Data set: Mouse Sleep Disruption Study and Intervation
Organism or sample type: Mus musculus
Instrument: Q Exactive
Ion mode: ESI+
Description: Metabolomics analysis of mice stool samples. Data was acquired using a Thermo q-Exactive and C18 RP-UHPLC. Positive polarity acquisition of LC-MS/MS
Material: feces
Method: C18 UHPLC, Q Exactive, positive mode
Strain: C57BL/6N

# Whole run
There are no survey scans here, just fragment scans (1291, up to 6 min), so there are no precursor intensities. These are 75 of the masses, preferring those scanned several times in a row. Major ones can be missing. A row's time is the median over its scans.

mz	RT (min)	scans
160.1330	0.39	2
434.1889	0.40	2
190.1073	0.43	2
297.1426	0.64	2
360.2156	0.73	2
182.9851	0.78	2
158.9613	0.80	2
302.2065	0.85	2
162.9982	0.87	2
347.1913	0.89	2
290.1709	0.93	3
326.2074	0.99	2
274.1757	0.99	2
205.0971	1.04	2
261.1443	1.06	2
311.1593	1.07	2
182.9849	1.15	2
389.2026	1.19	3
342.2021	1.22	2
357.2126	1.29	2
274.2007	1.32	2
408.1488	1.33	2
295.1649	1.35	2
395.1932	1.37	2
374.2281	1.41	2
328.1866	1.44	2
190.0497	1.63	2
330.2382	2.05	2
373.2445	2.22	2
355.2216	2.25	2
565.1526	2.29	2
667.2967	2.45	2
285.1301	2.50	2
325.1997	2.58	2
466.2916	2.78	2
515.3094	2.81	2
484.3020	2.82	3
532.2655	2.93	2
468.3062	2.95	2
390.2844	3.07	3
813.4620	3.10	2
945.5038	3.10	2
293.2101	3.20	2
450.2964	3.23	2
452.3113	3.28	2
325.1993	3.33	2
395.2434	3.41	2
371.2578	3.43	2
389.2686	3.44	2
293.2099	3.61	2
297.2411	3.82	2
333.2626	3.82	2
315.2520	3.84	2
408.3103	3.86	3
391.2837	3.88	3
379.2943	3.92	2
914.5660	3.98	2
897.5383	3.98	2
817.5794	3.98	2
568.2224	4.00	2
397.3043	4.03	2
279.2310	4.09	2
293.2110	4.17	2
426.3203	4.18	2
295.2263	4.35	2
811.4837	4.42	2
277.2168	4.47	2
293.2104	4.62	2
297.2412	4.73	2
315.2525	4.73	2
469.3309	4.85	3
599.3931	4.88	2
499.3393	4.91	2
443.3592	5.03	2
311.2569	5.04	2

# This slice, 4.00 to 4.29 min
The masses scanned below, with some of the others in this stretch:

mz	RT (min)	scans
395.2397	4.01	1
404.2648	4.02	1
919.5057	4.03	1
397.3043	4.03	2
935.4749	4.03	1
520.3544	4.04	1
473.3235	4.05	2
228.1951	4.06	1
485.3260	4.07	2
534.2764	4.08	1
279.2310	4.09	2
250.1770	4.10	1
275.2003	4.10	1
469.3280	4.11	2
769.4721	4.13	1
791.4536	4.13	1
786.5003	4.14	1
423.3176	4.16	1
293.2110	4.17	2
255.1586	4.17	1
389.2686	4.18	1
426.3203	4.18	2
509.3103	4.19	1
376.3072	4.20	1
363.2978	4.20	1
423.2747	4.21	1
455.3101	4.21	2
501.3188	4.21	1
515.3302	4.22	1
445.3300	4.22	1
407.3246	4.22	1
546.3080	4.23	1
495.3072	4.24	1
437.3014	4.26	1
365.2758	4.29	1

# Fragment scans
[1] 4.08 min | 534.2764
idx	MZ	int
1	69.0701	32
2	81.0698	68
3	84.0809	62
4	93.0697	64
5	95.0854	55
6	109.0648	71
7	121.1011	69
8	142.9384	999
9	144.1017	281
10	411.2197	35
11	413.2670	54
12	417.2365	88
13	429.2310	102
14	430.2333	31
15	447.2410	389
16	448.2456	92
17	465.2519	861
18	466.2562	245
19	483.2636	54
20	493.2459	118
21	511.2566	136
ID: Small ions: 95.0854 C7H11+, 93.0697 C7H9+, 84.0809 C5H10N+, 81.0698 C6H9+.

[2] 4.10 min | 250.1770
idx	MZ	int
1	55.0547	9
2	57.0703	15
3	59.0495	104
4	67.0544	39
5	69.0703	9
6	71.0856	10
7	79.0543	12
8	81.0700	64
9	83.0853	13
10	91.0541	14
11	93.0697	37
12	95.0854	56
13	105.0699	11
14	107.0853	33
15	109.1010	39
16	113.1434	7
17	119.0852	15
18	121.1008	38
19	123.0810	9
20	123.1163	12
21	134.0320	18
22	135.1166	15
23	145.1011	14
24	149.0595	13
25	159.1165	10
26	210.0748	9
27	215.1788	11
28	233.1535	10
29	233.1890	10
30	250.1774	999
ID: Tentatively 13-aminotridec-8-enoic acid, NCCCCC=CCCCCCCC(=O)O or a related isomer (C13H25NO2, [M+Na]+). Class: Fatty Acyls. Another ion of the same compound would help confirm this.
Peak assignments: 55.0547 = C4H7+ | 57.0703 = C4H9+ | 59.0495 = C3H7O+ | 67.0544 = C5H7+ | 69.0703 = C5H9+ | 71.0856 = C5H11+ | 79.0543 = C6H7+ | 81.0700 = C6H9+ | 83.0853 = C6H11+ | 91.0541 = C7H7+ | 93.0697 = C7H9+ | 95.0854 = C7H11+ | 105.0699 = C8H9+ | 107.0853 = C8H11+ | 109.1010 = C8H13+ | 119.0852 = C9H11+ | 123.0810 = C8H11O+ | 123.1163 = C9H15+ | 135.1166 = C10H15+ | 145.1011 = C11H13+ | 159.1165 = C12H15+ | 250.1774 = precursor

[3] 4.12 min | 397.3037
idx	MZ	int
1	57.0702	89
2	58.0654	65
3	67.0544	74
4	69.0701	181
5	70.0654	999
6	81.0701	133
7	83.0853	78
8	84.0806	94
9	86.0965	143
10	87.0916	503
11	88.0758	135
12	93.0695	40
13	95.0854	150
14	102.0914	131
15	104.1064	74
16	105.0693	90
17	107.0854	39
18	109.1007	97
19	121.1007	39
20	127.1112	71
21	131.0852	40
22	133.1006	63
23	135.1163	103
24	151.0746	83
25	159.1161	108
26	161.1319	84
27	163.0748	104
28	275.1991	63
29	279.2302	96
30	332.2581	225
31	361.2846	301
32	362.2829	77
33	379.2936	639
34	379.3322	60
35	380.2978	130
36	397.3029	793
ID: Neutral losses: H2O to 379.2936. Formula candidates: C22H41N2O4+, score 0.88. Top candidate: [M+H]+ of C22H40N2O4. Under C22H41N2O4+: fragment formulas: 379.2936 C22H39N2O3+, 361.2846 C22H37N2O2+, 332.2581 C21H34NO2+, 279.2302 C18H31O2+, 163.0748 C10H11O2+, 161.1319 C12H17+, 159.1161 C12H15+, 151.0746 C9H11O2+, 135.1163 C10H15+, 133.1006 C10H13+, 127.1112 C8H15O+, 109.1007 C8H13+, 105.0693 C8H9+, 104.1064 C5H14NO+, 102.0914 C5H12NO+, 95.0854 C7H11+, 93.0695 C7H9+, 88.0758 C4H10NO+, 87.0916 C4H11N2+, 86.0965 C5H12N+, 84.0806 C5H10N+, 83.0853 C6H11+, 81.0701 C6H9+, 70.0654 C4H8N+, 69.0701 C5H9+, 67.0544 C5H7+, 58.0654 C3H8N+, 57.0702 C4H9+.

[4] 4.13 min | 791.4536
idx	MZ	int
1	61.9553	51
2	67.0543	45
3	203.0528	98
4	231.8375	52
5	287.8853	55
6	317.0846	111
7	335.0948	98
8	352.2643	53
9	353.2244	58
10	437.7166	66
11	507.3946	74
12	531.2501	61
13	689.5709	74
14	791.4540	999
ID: Tentative composition C41H68NaO13+.

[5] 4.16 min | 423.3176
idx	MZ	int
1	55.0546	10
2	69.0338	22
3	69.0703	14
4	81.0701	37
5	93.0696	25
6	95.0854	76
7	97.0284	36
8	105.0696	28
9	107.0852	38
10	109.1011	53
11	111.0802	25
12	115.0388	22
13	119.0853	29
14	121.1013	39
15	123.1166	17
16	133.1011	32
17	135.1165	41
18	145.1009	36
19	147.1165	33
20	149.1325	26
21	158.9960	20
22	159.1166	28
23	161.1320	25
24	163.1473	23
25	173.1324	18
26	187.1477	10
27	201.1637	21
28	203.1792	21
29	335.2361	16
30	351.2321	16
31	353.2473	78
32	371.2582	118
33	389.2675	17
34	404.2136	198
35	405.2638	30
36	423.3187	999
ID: Small ions: 173.1324 C13H17+, 163.1473 C12H19+, 161.1320 C12H17+, 159.1166 C12H15+, 149.1325 C11H17+, 147.1165 C11H15+, 145.1009 C11H13+, 135.1165 C10H15+, 133.1011 C10H13+, 123.1166 C9H15+, 119.0853 C9H11+, 115.0388 C5H7O3+, 109.1011 C8H13+, 107.0852 C8H11+, 105.0696 C8H9+, 95.0854 C7H11+, 93.0696 C7H9+, 81.0701 C6H9+, 69.0703 C5H9+, 69.0338 C4H5O+, 55.0546 C4H7+.

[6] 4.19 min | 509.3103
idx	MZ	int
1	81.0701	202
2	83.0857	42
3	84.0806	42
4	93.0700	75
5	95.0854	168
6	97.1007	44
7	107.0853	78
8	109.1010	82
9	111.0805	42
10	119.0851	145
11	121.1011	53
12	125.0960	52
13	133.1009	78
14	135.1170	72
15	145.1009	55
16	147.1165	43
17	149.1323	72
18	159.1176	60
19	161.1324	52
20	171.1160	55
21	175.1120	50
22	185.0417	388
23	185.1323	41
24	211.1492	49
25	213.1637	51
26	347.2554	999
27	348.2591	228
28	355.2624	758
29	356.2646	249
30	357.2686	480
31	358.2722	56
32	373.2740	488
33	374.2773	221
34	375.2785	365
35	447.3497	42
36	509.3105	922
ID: Small ions: 171.1160 C13H15+, 161.1324 C12H17+, 159.1176 C12H15+, 149.1323 C11H17+, 145.1009 C11H13+, 135.1170 C10H15+, 133.1009 C10H13+, 119.0851 C9H11+, 109.1010 C8H13+, 107.0853 C8H11+, 95.0854 C7H11+, 93.0700 C7H9+, 81.0701 C6H9+.

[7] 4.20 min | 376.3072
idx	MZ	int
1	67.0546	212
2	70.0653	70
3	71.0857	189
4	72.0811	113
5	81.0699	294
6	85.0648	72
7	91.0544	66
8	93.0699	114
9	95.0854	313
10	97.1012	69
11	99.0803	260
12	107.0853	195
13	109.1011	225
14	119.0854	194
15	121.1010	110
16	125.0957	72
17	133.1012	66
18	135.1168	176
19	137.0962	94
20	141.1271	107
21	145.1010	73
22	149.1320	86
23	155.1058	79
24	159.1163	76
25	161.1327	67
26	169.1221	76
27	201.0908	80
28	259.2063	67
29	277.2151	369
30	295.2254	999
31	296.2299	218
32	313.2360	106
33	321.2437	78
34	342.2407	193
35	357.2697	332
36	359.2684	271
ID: C20H42NO5+; most likely C20H38O5 as [M+NH4]+. No structure assigned. Class: Fatty Acyls. A better scan would help confirm this.
Peak assignments: 67.0546 = C5H7+ | 71.0857 = C5H11+ | 81.0699 = C6H9+ | 85.0648 = C5H9O+ | 91.0544 = C7H7+ | 93.0699 = C7H9+ | 95.0854 = C7H11+ | 97.1012 = C7H13+ | 99.0803 = C6H11O+ | 107.0853 = C8H11+ | 109.1011 = C8H13+ | 119.0854 = C9H11+ | 125.0957 = C8H13O+ | 133.1012 = C10H13+ | 135.1168 = C10H15+ | 137.0962 = C9H13O+ | 141.1271 = C9H17O+ | 145.1010 = C11H13+ | 149.1320 = C11H17+ | 155.1058 = C9H15O2+ | 159.1163 = C12H15+ | 161.1327 = C12H17+ | 169.1221 = C10H17O2+ | 259.2063 = C18H27O+ | 277.2151 = C18H29O2+ | 295.2254 = C18H31O3+ | 313.2360 = C18H33O4+

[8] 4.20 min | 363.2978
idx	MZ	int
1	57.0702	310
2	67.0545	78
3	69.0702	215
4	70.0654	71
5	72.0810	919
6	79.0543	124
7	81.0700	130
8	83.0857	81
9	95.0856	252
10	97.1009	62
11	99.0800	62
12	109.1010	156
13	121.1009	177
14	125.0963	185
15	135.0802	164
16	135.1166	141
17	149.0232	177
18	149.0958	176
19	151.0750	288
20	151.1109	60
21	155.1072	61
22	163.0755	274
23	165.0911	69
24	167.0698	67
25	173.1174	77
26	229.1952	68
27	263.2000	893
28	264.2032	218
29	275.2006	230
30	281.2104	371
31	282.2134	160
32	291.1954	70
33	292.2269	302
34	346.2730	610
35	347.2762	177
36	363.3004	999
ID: Tentative composition C22H39N2O2+.
Peak assignments: 57.0702 = C4H9+ | 67.0545 = C5H7+ | 69.0702 = C5H9+ | 70.0654 = C4H8N+ | 72.0810 = C4H10N+ | 79.0543 = C6H7+ | 81.0700 = C6H9+ | 83.0857 = C6H11+ | 95.0856 = C7H11+ | 97.1009 = C7H13+ | 99.0800 = C6H11O+ | 109.1010 = C8H13+ | 125.0963 = C8H13O+ | 135.0802 = C9H11O+ | 135.1166 = C10H15+ | 149.0958 = C10H13O+ | 151.0750 = C9H11O2+ | 151.1109 = C10H15O+ | 155.1072 = C9H15O2+ | 163.0755 = C10H11O2+ | 165.0911 = C10H13O2+ | 229.1952 = C17H25+ | 263.2000 = C17H27O2+ | 275.2006 = C18H27O2+ | 292.2269 = C18H30NO2+ | 346.2730 = C22H36NO2+ | 363.3004 = precursor

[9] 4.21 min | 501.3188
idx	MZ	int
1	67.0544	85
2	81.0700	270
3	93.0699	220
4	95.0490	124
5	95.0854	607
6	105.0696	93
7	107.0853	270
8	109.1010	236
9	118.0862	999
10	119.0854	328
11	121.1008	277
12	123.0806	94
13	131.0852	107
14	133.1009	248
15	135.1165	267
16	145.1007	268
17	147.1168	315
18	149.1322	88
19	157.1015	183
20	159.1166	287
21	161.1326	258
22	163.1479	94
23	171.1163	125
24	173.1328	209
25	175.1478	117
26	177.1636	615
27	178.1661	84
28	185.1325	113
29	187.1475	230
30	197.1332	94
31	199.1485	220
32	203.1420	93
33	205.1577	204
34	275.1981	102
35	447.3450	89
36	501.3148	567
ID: Small ions: 173.1328 C13H17+, 171.1163 C13H15+, 163.1479 C12H19+, 161.1326 C12H17+, 159.1166 C12H15+, 157.1015 C12H13+, 149.1322 C11H17+, 147.1168 C11H15+, 145.1007 C11H13+, 135.1165 C10H15+, 133.1009 C10H13+, 131.0852 C10H11+, 123.0806 C8H11O+, 119.0854 C9H11+, 118.0862 C5H12NO2+, 109.1010 C8H13+, 107.0853 C8H11+, 105.0696 C8H9+, 95.0854 C7H11+, 93.0699 C7H9+, 81.0700 C6H9+, 67.0544 C5H7+. Formula candidates: C25H45N2O8+, score 0.15.

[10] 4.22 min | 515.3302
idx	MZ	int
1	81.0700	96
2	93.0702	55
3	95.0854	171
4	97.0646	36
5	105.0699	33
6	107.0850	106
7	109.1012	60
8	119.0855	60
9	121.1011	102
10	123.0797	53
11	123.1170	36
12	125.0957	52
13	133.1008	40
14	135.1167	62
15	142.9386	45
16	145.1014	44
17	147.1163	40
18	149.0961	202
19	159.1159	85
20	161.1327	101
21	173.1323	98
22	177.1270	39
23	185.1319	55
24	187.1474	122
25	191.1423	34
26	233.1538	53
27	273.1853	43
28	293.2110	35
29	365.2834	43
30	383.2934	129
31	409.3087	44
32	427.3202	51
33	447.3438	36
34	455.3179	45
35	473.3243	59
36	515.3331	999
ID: Tentative composition C29H48NaO6+. A better scan would help confirm this.
Peak assignments: 81.0700 = C6H9+ | 93.0702 = C7H9+ | 95.0854 = C7H11+ | 97.0646 = C6H9O+ | 105.0699 = C8H9+ | 107.0850 = C8H11+ | 109.1012 = C8H13+ | 119.0855 = C9H11+ | 123.0797 = C8H11O+ | 123.1170 = C9H15+ | 125.0957 = C8H13O+ | 133.1008 = C10H13+ | 135.1167 = C10H15+ | 145.1014 = C11H13+ | 147.1163 = C11H15+ | 149.0961 = C10H13O+ | 159.1159 = C12H15+ | 161.1327 = C12H17+ | 173.1323 = C13H17+ | 177.1270 = C12H17O+ | 185.1319 = C14H17+ | 187.1474 = C14H19+ | 191.1423 = C13H19O+ | 233.1538 = C15H21O2+ | 273.1853 = C18H25O2+ | 293.2110 = C18H29O3+ | 455.3179 = C29H43O4+ | 473.3243 = C27H46NaO5+ | 515.3331 = precursor

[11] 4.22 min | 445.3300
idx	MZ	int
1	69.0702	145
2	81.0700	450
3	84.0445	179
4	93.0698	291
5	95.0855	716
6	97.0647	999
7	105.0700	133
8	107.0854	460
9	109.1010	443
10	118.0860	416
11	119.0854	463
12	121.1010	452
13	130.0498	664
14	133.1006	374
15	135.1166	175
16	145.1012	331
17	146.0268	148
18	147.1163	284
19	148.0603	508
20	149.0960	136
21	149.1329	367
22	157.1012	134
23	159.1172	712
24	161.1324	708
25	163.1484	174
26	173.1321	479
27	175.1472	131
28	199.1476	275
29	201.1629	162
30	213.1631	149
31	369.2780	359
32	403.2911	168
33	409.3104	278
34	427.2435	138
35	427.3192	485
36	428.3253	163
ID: C28H45O4+; most likely C28H44O4 as [M+H]+. No structure assigned.
Peak assignments: 69.0702 = C5H9+ | 81.0700 = C6H9+ | 93.0698 = C7H9+ | 95.0855 = C7H11+ | 97.0647 = C6H9O+ | 105.0700 = C8H9+ | 107.0854 = C8H11+ | 109.1010 = C8H13+ | 119.0854 = C9H11+ | 133.1006 = C10H13+ | 135.1166 = C10H15+ | 145.1012 = C11H13+ | 147.1163 = C11H15+ | 149.0960 = C10H13O+ | 149.1329 = C11H17+ | 157.1012 = C12H13+ | 159.1172 = C12H15+ | 161.1324 = C12H17+ | 163.1484 = C12H19+ | 173.1321 = C13H17+ | 175.1472 = C13H19+ | 199.1476 = C15H19+ | 201.1629 = C15H21+ | 213.1631 = C16H21+ | 369.2780 = C25H37O2+ | 409.3104 = C28H41O2+ | 427.3192 = C28H43O3+

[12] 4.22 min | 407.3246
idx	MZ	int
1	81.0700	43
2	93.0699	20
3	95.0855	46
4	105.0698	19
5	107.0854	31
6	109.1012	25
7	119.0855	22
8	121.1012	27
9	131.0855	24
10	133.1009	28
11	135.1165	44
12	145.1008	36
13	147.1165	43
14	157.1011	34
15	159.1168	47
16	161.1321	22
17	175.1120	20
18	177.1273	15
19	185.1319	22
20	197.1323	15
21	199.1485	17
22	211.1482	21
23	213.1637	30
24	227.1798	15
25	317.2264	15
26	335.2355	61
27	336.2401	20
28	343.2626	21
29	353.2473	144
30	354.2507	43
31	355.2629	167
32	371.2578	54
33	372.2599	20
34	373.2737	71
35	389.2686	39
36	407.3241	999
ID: Small ions: 161.1321 C12H17+, 159.1168 C12H15+, 157.1011 C12H13+, 147.1165 C11H15+, 145.1008 C11H13+, 135.1165 C10H15+, 133.1009 C10H13+, 131.0855 C10H11+, 119.0855 C9H11+, 109.1012 C8H13+, 107.0854 C8H11+, 105.0698 C8H9+, 95.0855 C7H11+, 93.0699 C7H9+, 81.0700 C6H9+.

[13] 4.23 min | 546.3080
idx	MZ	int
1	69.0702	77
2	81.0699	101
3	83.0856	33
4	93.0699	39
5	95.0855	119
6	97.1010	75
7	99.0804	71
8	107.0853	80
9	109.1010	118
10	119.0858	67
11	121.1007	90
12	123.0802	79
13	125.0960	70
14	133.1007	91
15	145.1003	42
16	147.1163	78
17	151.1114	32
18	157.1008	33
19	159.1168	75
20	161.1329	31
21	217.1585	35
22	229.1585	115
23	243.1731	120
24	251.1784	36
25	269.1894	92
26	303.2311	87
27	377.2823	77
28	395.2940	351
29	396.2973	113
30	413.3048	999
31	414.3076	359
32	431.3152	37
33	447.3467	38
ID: Tentative composition C27H48NO8S+.

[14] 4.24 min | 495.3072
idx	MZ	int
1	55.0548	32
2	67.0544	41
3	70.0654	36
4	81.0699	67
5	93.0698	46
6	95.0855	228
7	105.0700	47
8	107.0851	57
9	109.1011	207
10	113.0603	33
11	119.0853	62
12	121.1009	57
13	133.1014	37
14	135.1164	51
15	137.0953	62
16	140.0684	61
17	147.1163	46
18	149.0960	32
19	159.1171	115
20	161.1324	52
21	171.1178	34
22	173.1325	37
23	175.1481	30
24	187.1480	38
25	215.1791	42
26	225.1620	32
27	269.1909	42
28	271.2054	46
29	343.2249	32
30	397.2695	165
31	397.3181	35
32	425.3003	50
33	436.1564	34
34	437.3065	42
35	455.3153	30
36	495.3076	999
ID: Small ions: 173.1325 C13H17+, 161.1324 C12H17+, 159.1171 C12H15+, 147.1163 C11H15+, 135.1164 C10H15+, 133.1014 C10H13+, 119.0853 C9H11+, 113.0603 C6H9O2+, 109.1011 C8H13+, 107.0851 C8H11+, 105.0700 C8H9+, 95.0855 C7H11+, 93.0698 C7H9+, 81.0699 C6H9+, 70.0654 C4H8N+, 67.0544 C5H7+, 55.0548 C4H7+. Often a marker: 70.0654 (proline immonium); isomers are possible. Formula candidates: C26H43N2O7+, score 0.13.

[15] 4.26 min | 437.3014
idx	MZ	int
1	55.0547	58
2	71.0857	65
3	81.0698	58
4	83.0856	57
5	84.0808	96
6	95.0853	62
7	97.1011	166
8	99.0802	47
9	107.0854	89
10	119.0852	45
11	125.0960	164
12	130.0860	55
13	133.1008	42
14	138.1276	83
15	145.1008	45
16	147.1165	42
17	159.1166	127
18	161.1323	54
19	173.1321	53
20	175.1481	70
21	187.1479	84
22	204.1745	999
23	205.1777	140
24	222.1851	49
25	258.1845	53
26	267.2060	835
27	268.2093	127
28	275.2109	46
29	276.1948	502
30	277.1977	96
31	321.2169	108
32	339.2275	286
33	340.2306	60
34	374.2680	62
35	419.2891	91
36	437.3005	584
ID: Tentative composition C24H41N2O5+.
Peak assignments: 55.0547 = C4H7+ | 71.0857 = C5H11+ | 81.0698 = C6H9+ | 83.0856 = C6H11+ | 84.0808 = C5H10N+ | 95.0853 = C7H11+ | 97.1011 = C7H13+ | 99.0802 = C6H11O+ | 107.0854 = C8H11+ | 119.0852 = C9H11+ | 125.0960 = C8H13O+ | 130.0860 = C6H12NO2+ | 133.1008 = C10H13+ | 138.1276 = C9H16N+ | 145.1008 = C11H13+ | 147.1165 = C11H15+ | 159.1166 = C12H15+ | 161.1323 = C12H17+ | 173.1321 = C13H17+ | 175.1481 = C13H19+ | 187.1479 = C14H19+ | 204.1745 = C14H22N+ | 222.1851 = C14H24NO+ | 258.1845 = C17H24NO+ | 267.2060 = C15H27N2O2+ | 275.2109 = C17H27N2O+ | 276.1948 = C17H26NO2+ | 321.2169 = C18H29N2O3+ | 339.2275 = C18H31N2O4+ | 374.2680 = C23H36NO3+ | 419.2891 = C24H39N2O4+ | 437.3005 = precursor

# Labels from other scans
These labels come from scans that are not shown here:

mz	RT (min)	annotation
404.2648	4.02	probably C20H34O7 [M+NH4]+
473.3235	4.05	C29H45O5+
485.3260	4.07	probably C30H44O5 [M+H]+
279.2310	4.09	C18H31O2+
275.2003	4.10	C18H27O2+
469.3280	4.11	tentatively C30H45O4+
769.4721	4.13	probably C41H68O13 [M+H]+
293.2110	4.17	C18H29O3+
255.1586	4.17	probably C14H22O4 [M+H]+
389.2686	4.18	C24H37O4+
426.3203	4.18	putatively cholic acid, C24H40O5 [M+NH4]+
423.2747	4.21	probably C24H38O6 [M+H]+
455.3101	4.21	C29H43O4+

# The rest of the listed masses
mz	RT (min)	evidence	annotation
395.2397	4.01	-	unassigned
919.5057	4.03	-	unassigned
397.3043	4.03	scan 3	unassigned
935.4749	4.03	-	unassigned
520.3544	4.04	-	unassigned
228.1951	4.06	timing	probably [M+H]+ of the molecule that gives 250.1770 (tentatively 13-aminotridec-8-enoic acid or an isomer)
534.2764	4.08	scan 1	unassigned
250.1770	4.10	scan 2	tentatively 13-aminotridec-8-enoic acid or an isomer, C13H25NO2 [M+Na]+
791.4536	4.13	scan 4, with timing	probably [M+Na]+ of the molecule that gives 769.4721 (C41H68O13)
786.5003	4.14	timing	probably [M+NH4]+ of the molecule that gives 769.4721 (C41H68O13)
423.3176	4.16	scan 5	unassigned
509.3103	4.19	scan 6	unassigned
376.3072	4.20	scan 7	probably C20H38O5 [M+NH4]+
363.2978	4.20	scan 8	tentatively C22H39N2O2+
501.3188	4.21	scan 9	unassigned
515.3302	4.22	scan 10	tentatively C29H48NaO6+
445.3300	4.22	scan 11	probably C28H44O4 [M+H]+
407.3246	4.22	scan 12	unassigned
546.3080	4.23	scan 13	tentatively C27H48NO8S+
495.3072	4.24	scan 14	unassigned
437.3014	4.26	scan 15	tentatively C24H41N2O5+
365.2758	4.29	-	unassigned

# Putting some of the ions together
- At 4.10 min, 2 masses probably come from one molecule, tentatively 13-aminotridec-8-enoic acid or an isomer (C13H25NO2): 250.1770 [M+Na]+ and 228.1951 [M+H]+.
- At 4.13 min, 3 masses probably come from one molecule, C41H68O13: 769.4721 [M+H]+, 791.4536 [M+Na]+ and 786.5003 [M+NH4]+.